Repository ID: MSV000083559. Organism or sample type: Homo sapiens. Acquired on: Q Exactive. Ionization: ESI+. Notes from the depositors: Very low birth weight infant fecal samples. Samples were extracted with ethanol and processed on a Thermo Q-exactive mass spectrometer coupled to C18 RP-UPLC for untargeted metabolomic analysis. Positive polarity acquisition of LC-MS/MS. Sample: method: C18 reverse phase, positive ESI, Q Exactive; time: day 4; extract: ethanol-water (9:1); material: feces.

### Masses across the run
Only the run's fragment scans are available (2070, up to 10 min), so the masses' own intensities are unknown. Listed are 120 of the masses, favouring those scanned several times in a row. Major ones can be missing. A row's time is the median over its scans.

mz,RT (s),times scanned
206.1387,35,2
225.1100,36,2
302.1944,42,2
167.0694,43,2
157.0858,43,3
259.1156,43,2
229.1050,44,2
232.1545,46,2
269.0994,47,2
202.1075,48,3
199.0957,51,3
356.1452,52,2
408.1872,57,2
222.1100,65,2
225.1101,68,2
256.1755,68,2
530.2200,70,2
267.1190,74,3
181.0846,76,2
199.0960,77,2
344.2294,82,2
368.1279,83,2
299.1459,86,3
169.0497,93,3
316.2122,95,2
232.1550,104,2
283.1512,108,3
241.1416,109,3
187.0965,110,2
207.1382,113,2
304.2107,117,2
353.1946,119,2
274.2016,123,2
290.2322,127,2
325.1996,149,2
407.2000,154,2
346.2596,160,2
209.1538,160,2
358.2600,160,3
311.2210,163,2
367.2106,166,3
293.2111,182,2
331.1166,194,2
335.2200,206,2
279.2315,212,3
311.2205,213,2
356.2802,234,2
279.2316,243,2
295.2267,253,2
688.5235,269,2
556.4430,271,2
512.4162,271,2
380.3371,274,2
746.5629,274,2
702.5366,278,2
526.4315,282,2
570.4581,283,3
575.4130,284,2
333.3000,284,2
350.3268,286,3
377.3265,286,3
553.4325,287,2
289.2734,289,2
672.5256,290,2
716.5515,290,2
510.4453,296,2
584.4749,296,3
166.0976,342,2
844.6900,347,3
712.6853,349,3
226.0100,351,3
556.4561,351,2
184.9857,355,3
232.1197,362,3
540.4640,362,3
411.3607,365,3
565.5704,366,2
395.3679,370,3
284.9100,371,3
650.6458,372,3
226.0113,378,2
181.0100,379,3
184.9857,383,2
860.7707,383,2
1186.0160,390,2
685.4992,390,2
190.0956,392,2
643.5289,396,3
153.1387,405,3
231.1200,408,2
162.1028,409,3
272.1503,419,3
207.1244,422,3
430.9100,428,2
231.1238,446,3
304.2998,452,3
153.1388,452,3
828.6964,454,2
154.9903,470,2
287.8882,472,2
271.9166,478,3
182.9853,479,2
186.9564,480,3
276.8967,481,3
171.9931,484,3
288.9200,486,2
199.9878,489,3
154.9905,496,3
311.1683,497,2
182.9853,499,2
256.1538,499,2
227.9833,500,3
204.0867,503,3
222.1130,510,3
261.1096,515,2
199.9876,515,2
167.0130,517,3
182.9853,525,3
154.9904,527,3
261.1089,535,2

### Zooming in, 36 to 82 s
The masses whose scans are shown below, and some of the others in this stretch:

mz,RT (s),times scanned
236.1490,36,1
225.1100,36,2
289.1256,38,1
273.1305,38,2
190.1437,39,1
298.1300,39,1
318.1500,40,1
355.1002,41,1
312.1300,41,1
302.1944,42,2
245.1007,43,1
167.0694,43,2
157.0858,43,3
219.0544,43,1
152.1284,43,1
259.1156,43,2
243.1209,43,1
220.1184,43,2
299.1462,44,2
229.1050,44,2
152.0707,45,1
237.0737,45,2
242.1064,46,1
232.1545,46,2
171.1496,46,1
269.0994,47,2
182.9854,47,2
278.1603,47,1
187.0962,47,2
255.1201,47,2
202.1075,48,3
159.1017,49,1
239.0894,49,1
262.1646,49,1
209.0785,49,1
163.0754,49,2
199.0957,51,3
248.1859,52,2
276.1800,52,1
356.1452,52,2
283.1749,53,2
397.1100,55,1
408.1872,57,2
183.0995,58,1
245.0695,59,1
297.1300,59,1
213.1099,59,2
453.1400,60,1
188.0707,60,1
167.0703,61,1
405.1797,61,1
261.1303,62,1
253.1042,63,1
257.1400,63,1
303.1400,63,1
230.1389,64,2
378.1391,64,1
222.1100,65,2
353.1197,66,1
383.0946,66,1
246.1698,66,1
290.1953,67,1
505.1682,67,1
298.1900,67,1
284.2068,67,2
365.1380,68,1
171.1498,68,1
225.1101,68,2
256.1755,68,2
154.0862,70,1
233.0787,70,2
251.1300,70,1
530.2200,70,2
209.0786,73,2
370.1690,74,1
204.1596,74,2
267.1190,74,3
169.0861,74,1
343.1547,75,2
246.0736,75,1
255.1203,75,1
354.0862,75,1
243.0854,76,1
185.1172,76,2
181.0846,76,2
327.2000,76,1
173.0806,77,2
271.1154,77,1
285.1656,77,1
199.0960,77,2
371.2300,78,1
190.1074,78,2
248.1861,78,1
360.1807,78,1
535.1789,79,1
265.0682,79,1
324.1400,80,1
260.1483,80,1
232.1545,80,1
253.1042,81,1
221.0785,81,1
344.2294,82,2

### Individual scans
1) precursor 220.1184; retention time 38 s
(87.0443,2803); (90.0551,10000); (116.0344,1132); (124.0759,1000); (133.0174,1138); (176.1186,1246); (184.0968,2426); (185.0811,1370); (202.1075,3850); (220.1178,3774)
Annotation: The ion is C9H18NO5+. (p = 1.00)

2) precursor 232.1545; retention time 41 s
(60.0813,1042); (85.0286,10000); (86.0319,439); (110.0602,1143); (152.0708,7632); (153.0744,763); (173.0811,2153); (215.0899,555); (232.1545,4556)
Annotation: acylcarnitine; CAR 4:0; C11H21NO4; [M+H]+.

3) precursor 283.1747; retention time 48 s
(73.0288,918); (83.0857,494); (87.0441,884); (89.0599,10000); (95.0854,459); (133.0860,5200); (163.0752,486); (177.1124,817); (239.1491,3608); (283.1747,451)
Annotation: [M+H]+ of C12H26O7. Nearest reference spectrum Hexaethylene glycol, OCCOCCOCCOCCOCCOCCO; the fit is partial, so an isomer is as likely. (Organooxygen compounds)

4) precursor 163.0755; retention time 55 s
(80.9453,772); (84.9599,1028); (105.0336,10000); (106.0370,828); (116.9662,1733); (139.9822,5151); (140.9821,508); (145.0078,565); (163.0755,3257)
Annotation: The ion is C10H11O2+. Possibly formed in the source. (p = 1.00)

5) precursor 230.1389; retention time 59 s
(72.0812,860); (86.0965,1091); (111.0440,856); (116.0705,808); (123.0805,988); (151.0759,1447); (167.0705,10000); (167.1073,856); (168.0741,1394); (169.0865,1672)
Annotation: Likely formula C11H16O4 ([M+NH4]+, ion C11H20NO4+). (p = 0.98)

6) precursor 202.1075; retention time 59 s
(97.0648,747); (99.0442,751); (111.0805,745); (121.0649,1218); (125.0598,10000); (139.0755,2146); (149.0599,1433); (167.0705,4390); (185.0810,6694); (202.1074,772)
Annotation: Fragment formulas: 185.0810 C9H13O4+, 125.0598 C7H9O2+. The ion is C9H16NO4+. (p = 1.00)

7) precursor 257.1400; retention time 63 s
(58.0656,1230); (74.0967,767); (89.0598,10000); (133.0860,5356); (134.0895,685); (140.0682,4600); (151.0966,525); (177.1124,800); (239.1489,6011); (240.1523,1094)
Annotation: Tentative composition C13H21O5+. This ion alone may not settle the call. (p = 0.70)

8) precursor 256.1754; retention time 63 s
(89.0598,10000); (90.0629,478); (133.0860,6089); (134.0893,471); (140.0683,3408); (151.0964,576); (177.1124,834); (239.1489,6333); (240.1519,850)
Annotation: Likely pentaethylene glycol, OCCOCCOCCOCCOCCO (C10H22O6, [M+NH4]+). (p = 0.89). Likely class: Organooxygen compounds.
Possible structures for C10H22O6 [M+NH4]+ (probability): pentaethylene glycol, OCCOCCOCCOCCOCCO, p=0.89; not listed, p=0.11

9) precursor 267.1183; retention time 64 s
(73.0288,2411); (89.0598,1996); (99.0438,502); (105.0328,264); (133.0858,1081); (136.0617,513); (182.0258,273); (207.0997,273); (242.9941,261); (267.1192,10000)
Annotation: Candidate ion formulas, none certain: C9H19N2O7+ 0.12. Small ions: 89.0598 C4H9O2+, 73.0288 C3H5O2+. Possible markers: 89.0598 (polyethylene glycol unit).

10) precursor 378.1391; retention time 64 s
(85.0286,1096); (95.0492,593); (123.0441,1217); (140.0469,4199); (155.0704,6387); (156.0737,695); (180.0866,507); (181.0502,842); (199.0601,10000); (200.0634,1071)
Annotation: Glucosyringic acid, COc1cc(C(=O)O)cc(OC)c1OC1OC(CO)C(O)C(O)C1O or a close isomer (C15H20O10, [M+NH4]+). (p = 0.94). Likely class: Tannins.
Possible structures for C15H20O10 [M+NH4]+ (probability): Glucosyringic acid, COc1cc(C(=O)O)cc(OC)c1OC1OC(CO)C(O)C(O)C1O, p=0.40; Benzoic acid + 1O, 2MeO, O-Hex, COc1cc(C(=O)OC2OC(CO)C(O)C(O)C2O)cc(OC)c1O, p=0.12; not listed, p=0.48

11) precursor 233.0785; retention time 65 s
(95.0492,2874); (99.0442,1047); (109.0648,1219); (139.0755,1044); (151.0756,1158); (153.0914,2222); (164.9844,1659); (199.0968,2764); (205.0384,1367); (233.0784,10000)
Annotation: Tentative composition C11H14NaO4+. This scan alone may not settle the call. (p = 0.87)

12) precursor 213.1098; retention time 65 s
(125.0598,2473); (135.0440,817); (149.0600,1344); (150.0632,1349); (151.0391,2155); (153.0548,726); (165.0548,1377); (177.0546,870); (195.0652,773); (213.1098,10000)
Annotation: Tentative composition C9H18NaO4+. This spectrum alone may not be enough to confirm it.

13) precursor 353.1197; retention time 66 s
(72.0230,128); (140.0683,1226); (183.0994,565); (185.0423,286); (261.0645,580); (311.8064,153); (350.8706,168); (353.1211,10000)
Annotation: Tentative composition C15H22NaO8+. This scan alone may not settle the call.

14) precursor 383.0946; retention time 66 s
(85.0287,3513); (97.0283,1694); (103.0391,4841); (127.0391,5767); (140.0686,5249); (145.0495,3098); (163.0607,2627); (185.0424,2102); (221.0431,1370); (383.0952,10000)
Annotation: Comes out with scan 10, and the two masses fit one molecule, C15H20O10, as [M+NH4]+ there and [M+Na]+ here. That would make the ion C15H20NaO10+.

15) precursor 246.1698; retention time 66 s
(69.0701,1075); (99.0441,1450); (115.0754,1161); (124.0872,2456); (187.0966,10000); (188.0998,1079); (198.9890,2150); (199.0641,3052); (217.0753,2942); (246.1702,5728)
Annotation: Likely formula C12H24NO4 ([M]+, ion C12H24NO4+). (p = 0.76).
Possible structures for C12H24NO4 [M]+ (probability): 2-(6-carboxyhexanoyloxy)ethyl-trimethylazanium, C[N+](C)(C)CCOC(=O)CCCCCC(=O)O (in silico), p=0.12; not listed, p=0.88

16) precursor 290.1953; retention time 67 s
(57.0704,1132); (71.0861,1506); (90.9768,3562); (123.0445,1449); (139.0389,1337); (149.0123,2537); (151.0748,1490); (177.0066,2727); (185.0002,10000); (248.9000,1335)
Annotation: Tentative composition C14H28NO5+. This scan alone may not settle the call. Some main peaks are unassigned, so the spectrum may be mixed.

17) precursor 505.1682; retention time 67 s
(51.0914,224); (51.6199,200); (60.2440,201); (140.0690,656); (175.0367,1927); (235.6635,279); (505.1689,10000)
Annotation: Likely formula C23H30O11 ([M+Na]+, ion C23H30NaO11+). This scan alone may not settle the call. (p = 0.82).
Possible structures for C23H30O11 [M+Na]+ (probability): COc1cc(C(CO)C(O)c2ccc(OC3OC(CO)C(O)C(O)C3O)c(OC)c2)ccc1O, p=0.12; not listed, p=0.88

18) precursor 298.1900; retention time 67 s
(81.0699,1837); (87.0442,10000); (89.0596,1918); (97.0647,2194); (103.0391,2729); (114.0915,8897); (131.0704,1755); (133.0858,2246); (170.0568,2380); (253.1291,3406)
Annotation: Small ions: 89.0596 C4H9O2+, 87.0442 C4H7O2+, 81.0699 C6H9+. Possible markers: 89.0596 (polyethylene glycol unit).

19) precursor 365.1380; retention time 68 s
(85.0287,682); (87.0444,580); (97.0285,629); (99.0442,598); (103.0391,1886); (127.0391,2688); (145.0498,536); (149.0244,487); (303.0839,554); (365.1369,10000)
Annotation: Small ions: 103.0391 C4H7O3+, 87.0444 C4H7O2+, 85.0287 C4H5O2+.

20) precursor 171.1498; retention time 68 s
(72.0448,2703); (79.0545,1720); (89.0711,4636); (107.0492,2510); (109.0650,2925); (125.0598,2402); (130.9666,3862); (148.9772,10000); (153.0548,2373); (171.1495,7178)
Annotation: Tentative composition C9H19N2O+. This scan alone may not settle the call. Some main peaks are unassigned, so the spectrum may be mixed.

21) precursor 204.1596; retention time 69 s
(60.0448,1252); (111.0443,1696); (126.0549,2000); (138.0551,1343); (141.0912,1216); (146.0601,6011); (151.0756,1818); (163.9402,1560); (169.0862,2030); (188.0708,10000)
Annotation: Tentative composition C10H22NO3+. This scan alone may not settle the call. Some main peaks are unassigned, so the spectrum may be mixed.

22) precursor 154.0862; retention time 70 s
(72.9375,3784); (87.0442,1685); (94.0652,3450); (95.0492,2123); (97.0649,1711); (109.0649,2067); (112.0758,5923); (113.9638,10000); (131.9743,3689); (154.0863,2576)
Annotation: Peaks explained: 112.0758 C6H10NO+, 94.0652 C6H8N+. Tentative composition C8H12NO2+. (p = 0.85)

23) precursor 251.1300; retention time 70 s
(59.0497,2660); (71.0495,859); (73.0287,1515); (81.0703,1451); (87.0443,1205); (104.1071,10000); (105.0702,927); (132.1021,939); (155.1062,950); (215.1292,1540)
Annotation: Small ions: 105.0702 C8H9+, 87.0443 C4H7O2+, 81.0703 C6H9+, 73.0287 C3H5O2+, 59.0497 C3H7O+.

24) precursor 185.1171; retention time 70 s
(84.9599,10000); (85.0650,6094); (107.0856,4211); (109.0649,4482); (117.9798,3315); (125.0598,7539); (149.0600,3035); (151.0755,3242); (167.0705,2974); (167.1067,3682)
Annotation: Fragment formulas: 125.0598 C7H9O2+, 85.0650 C5H9O+. Likely formula C10H16O3 ([M+H]+, ion C10H17O3+). (p = 0.83)

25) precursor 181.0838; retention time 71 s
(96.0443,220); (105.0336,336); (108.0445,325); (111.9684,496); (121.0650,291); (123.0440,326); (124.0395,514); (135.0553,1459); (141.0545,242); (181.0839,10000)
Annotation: Tentative composition C8H14NaO3+. This scan alone may not settle the call.

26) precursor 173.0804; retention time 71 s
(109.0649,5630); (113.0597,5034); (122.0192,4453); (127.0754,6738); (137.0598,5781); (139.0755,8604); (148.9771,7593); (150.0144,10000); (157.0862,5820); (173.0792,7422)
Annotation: Losses from the precursor: 2 H2O to 137.0598, CH2O2 to 127.0754, C2H4O2 to 113.0597, CH2O2 + H2O to 109.0649.

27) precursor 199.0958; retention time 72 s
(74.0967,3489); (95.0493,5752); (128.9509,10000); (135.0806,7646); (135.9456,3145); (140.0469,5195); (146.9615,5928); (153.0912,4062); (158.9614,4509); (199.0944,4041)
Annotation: The ion is C10H15O4+. This scan alone may not settle the call.

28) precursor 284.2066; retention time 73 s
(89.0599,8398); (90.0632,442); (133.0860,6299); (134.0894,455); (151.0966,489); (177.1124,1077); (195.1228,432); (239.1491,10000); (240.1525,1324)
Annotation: Assigned ions: 239.1491 C10H23O6+, 89.0599 C4H9O2+. [M+NH4]+ of C12H26O6; best candidate, uncertain: 3,6,9,12,15-Pentaoxaheptadecan-1-ol, CCOCCOCCOCCOCCOCCO. (p = 0.55). Likely class: Organooxygen compounds.
Possible structures for C12H26O6 [M+NH4]+ (probability): 3,6,9,12,15-Pentaoxaheptadecan-1-ol, CCOCCOCCOCCOCCOCCO, p=0.55; not listed, p=0.45

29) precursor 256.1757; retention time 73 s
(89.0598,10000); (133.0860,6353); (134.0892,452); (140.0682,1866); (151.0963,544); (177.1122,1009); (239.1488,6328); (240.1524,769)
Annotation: Likely pentaethylene glycol, OCCOCCOCCOCCOCCO (C10H22O6, [M+NH4]+). (p = 0.89). Likely class: Organooxygen compounds.
Possible structures for C10H22O6 [M+NH4]+ (probability): pentaethylene glycol, OCCOCCOCCOCCOCCO, p=0.89; not listed, p=0.11

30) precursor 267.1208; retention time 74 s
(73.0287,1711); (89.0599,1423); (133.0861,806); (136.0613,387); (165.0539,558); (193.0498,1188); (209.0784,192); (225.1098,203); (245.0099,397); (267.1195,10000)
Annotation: Tentative composition C12H20NaO5+. (p = 0.64)

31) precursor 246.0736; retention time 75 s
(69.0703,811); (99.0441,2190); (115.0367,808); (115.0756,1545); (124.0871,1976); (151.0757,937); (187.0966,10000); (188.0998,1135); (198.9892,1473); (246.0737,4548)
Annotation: Tentative composition C11H13NNaO4+. This scan alone may not settle the call.

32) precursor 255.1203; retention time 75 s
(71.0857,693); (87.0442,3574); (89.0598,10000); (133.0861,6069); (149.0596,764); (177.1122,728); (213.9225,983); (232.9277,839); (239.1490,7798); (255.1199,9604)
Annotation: Likely formula C11H20O5 ([M+Na]+, ion C11H20NaO5+). This scan alone may not settle the call. (p = 0.75)

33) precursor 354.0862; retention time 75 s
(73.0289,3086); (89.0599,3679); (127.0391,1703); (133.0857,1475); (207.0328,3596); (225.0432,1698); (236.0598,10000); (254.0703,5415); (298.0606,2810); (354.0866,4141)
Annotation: Losses from the precursor: C5H7NO3 to 225.0432. Small ions: 89.0599 C4H9O2+, 73.0289 C3H5O2+. Possible markers: 89.0599 (polyethylene glycol unit).

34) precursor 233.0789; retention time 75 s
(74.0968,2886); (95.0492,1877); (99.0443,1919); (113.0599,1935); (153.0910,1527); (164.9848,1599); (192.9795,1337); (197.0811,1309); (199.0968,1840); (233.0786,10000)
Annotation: Tentative composition C11H14NaO4+. This scan alone may not settle the call. (p = 0.87)

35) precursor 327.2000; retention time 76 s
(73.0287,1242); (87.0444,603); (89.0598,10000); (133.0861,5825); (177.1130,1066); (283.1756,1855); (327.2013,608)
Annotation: [M+H]+ of C14H30O8; best candidate, uncertain: heptaethylene glycol, OCCOCCOCCOCCOCCOCCOCCO. (p = 0.59). Likely class: Organooxygen compounds.
Possible structures for C14H30O8 [M+H]+ (probability): heptaethylene glycol, OCCOCCOCCOCCOCCOCCOCCO, p=0.59; not listed, p=0.41

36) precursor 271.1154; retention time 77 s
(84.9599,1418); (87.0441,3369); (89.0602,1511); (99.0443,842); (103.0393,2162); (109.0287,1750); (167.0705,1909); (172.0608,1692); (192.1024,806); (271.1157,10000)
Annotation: Tentative composition C11H20NaO6+. This ion alone may not settle the call. (p = 0.63)

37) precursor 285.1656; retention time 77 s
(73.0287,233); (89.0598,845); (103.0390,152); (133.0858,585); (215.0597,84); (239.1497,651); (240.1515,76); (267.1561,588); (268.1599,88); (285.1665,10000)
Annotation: Candidate ion formulas, none certain: C10H25N2O7+ 0.88. The first would be C10H24N2O7 as [M+H]+. Losses from the precursor: H2O to 267.1561. Small ions: 103.0390 C4H7O3+, 89.0598 C4H9O2+, 73.0287 C3H5O2+. Possible markers: 89.0598 (polyethylene glycol unit).

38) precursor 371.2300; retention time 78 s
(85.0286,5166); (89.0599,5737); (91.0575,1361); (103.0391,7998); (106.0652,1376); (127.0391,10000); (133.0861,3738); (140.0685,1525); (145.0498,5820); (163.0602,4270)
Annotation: [M+H]+ of C16H34O9; best candidate, uncertain: Octaethylene glycol, OCCOCCOCCOCCOCCOCCOCCOCCO. This scan alone may not settle the call. (p = 0.66).
Possible structures for C16H34O9 [M+H]+ (probability): Octaethylene glycol, OCCOCCOCCOCCOCCOCCOCCOCCO, p=0.66; not listed, p=0.34

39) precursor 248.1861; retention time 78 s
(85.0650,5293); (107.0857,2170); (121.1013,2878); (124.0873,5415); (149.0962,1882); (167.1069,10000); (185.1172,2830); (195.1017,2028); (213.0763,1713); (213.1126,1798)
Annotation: Assigned ions: 185.1172 C10H17O3+, 167.1069 C10H15O2+, 149.0962 C10H13O+, 121.1013 C9H13+, 107.0857 C8H11+, 85.0650 C5H9O+. Likely formula C12H22O4 ([M+NH4]+, ion C12H26NO4+). (p = 0.81)

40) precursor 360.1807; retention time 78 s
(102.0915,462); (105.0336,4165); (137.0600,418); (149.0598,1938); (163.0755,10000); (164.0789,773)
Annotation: Fragments: 163.0755 C10H11O2+, 105.0336 C7H5O+. [M+NH4]+ of C20H22O5; best candidate, uncertain: Di(propylene glycol) dibenzoate, CC(COCC(C)OC(=O)c1ccccc1)OC(=O)c1ccccc1. (p = 0.61). Likely class: Benzene and substituted derivatives.
Possible structures for C20H22O5 [M+NH4]+ (probability): Di(propylene glycol) dibenzoate, CC(COCC(C)OC(=O)c1ccccc1)OC(=O)c1ccccc1, p=0.61; 2-(2-benzoyloxypropoxy)propyl benzoate, CC(COC(=O)c1ccccc1)OCC(C)OC(=O)c1ccccc1, p=0.14; 2-(1-benzoyloxypropan-2-yloxy)propyl benzoate, CC(COC(=O)c1ccccc1)OC(C)COC(=O)c1ccccc1, p=0.06; 3-(3-benzoyloxypropoxy)propyl benzoate, O=C(OCCCOCCCOC(=O)c1ccccc1)c1ccccc1, p=0.04; not listed, p=0.15

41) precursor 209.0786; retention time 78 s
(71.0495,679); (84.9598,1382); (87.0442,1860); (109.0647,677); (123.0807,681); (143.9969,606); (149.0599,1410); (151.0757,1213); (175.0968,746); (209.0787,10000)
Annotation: Likely formula C9H14O4 ([M+Na]+, ion C9H14NaO4+). This ion alone may not settle the call. (p = 0.79)

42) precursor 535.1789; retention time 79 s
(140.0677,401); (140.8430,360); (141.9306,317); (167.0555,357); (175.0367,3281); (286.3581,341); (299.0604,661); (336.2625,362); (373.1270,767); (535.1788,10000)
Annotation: Assigned ions: 175.0367 C8H8NaO3+, 167.0555 C5H11O6+. Likely formula C24H32O12 ([M+Na]+, ion C24H32NaO12+). (p = 0.75)

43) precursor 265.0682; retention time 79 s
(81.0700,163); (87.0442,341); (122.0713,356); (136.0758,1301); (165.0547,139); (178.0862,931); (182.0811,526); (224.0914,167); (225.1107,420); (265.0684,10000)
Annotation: Tentative composition C11H14NaO6+. This scan alone may not settle the call.

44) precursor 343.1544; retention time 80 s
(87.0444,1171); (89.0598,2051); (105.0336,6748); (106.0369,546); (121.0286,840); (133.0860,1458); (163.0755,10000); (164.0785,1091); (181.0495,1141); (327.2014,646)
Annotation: [M+H]+ of C20H22O5; best candidate, uncertain: Di(propylene glycol) dibenzoate, CC(COCC(C)OC(=O)c1ccccc1)OC(=O)c1ccccc1. (p = 0.58). Likely class: Benzene and substituted derivatives.
Possible structures for C20H22O5 [M+H]+ (probability): Di(propylene glycol) dibenzoate, CC(COCC(C)OC(=O)c1ccccc1)OC(=O)c1ccccc1, p=0.58; 2-(2-benzoyloxypropoxy)propyl benzoate, CC(COC(=O)c1ccccc1)OCC(C)OC(=O)c1ccccc1, p=0.11; 3-(3-benzoyloxypropoxy)propyl benzoate, O=C(OCCCOCCCOC(=O)c1ccccc1)c1ccccc1, p=0.10; 2-(1-benzoyloxypropan-2-yloxy)propyl benzoate, CC(COC(=O)c1ccccc1)OC(C)COC(=O)c1ccccc1, p=0.09; not listed, p=0.12

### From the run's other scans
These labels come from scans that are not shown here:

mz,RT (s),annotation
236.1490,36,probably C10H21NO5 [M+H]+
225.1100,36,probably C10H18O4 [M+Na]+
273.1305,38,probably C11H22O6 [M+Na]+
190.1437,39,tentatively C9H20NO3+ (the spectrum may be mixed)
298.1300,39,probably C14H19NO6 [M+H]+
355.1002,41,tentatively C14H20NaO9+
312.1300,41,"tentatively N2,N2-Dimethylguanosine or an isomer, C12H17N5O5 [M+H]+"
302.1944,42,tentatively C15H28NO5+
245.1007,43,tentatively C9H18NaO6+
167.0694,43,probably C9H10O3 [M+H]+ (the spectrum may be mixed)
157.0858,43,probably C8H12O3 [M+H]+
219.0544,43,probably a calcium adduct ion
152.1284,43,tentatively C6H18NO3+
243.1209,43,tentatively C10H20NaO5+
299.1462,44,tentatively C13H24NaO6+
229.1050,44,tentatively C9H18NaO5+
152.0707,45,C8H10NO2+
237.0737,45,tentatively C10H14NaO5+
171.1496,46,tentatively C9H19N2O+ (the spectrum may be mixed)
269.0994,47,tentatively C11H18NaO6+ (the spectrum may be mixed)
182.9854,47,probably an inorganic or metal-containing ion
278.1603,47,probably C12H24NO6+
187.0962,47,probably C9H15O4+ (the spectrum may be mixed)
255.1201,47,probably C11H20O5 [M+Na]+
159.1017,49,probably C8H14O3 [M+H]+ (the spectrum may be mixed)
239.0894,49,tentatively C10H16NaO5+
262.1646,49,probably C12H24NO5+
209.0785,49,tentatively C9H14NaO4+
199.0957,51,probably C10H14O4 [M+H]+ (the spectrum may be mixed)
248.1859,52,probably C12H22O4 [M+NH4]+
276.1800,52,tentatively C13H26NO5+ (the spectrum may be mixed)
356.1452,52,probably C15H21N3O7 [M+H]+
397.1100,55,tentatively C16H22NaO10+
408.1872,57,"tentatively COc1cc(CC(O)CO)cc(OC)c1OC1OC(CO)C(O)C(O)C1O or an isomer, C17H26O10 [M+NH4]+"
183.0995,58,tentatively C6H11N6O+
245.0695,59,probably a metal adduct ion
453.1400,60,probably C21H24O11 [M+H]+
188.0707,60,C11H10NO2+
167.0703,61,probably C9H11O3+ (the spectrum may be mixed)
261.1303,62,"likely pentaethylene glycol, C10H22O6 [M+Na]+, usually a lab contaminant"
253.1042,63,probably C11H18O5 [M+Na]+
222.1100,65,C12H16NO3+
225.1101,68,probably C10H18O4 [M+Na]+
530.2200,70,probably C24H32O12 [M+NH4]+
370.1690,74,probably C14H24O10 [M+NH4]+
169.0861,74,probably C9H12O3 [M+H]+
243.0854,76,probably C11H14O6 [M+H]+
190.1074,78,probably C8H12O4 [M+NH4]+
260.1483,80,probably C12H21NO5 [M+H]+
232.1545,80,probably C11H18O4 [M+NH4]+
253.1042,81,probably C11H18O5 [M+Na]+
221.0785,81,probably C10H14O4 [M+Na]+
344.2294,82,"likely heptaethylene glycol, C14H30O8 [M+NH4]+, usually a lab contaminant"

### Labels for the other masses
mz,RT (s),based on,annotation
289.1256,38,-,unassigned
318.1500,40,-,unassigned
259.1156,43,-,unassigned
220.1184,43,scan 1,C9H18NO5+
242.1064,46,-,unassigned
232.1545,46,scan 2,"CAR 4:0, C11H21NO4 [M+H]+"
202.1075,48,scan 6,C9H16NO4+
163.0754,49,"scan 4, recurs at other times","C10H11O2+ (perhaps background, or a peak's tail)"
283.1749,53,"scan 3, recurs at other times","tentatively Hexaethylene glycol or an isomer, C12H26O7 [M+H]+, usually a lab contaminant (perhaps background, or a peak's tail)"
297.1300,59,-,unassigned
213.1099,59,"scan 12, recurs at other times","tentatively C9H18NaO4+ (perhaps background, or a peak's tail)"
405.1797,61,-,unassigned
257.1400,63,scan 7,tentatively C13H21O5+
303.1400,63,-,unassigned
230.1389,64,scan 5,probably C11H16O4 [M+NH4]+
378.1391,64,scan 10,"Glucosyringic acid or an isomer, C15H20O10 [M+NH4]+"
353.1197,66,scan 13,tentatively C15H22NaO8+
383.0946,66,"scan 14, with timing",probably [M+Na]+ of the molecule that gives 378.1391 (Glucosyringic acid or an isomer)
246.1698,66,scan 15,probably C12H24NO4 [M]+
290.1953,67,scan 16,tentatively C14H28NO5+ (the spectrum may be mixed)
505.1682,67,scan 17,probably C23H30O11 [M+Na]+
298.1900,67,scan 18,unassigned
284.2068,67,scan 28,"tentatively 3,6,9,12,15-Pentaoxaheptadecan-1-ol, C12H26O6 [M+NH4]+, usually a lab contaminant"
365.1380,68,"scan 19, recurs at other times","unassigned (perhaps background, or a peak's tail)"
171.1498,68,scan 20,tentatively C9H19N2O+ (the spectrum may be mixed)
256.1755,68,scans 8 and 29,"likely pentaethylene glycol, C10H22O6 [M+NH4]+, usually a lab contaminant"
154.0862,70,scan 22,tentatively C8H12NO2+
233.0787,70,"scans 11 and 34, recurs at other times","tentatively C11H14NaO4+ (perhaps background, or a peak's tail)"
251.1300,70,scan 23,unassigned
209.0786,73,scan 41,probably C9H14O4 [M+Na]+
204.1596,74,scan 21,tentatively C10H22NO3+ (the spectrum may be mixed)
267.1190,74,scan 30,tentatively C12H20NaO5+
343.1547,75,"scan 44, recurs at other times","tentatively Di(propylene glycol) dibenzoate, C20H22O5 [M+H]+, usually a lab contaminant (perhaps background, or a peak's tail)"
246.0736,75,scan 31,tentatively C11H13NNaO4+
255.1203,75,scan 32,probably C11H20O5 [M+Na]+
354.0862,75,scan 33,unassigned
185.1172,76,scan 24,probably C10H16O3 [M+H]+
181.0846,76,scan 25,tentatively C8H14NaO3+
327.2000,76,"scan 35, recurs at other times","tentatively heptaethylene glycol, C14H30O8 [M+H]+, usually a lab contaminant (perhaps background, or a peak's tail)"
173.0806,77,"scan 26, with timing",probably [M+H]+ of the molecule that gives 190.1074 (C8H12O4)
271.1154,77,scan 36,tentatively C11H20NaO6+
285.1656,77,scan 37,unassigned
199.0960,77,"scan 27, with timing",probably [M+H]+ of the molecule that gives 221.0785 (C10H14O4)
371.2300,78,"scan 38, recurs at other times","tentatively Octaethylene glycol, C16H34O9 [M+H]+, usually a lab contaminant (perhaps background, or a peak's tail)"
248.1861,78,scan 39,probably C12H22O4 [M+NH4]+
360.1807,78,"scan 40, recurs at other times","tentatively Di(propylene glycol) dibenzoate, C20H22O5 [M+NH4]+, usually a lab contaminant (perhaps background, or a peak's tail)"
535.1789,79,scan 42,probably C24H32O12 [M+Na]+
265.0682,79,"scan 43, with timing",probably [M+Na]+ of the molecule that gives 243.0854 (C11H14O6)
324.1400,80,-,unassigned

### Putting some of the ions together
- At 64 s, 2 masses probably come from one molecule, Glucosyringic acid or an isomer (C15H20O10): 378.1391 [M+NH4]+ and 383.0946 [M+Na]+.
- At 76 s, 2 masses probably come from one molecule, C11H14O6: 243.0854 [M+H]+ and 265.0682 [M+Na]+.
- At 78 s, 2 masses probably come from one molecule, C8H12O4: 190.1074 [M+NH4]+ and 173.0806 [M+H]+.
- At 81 s, 2 masses probably come from one molecule, C10H14O4: 221.0785 [M+Na]+ and 199.0960 [M+H]+.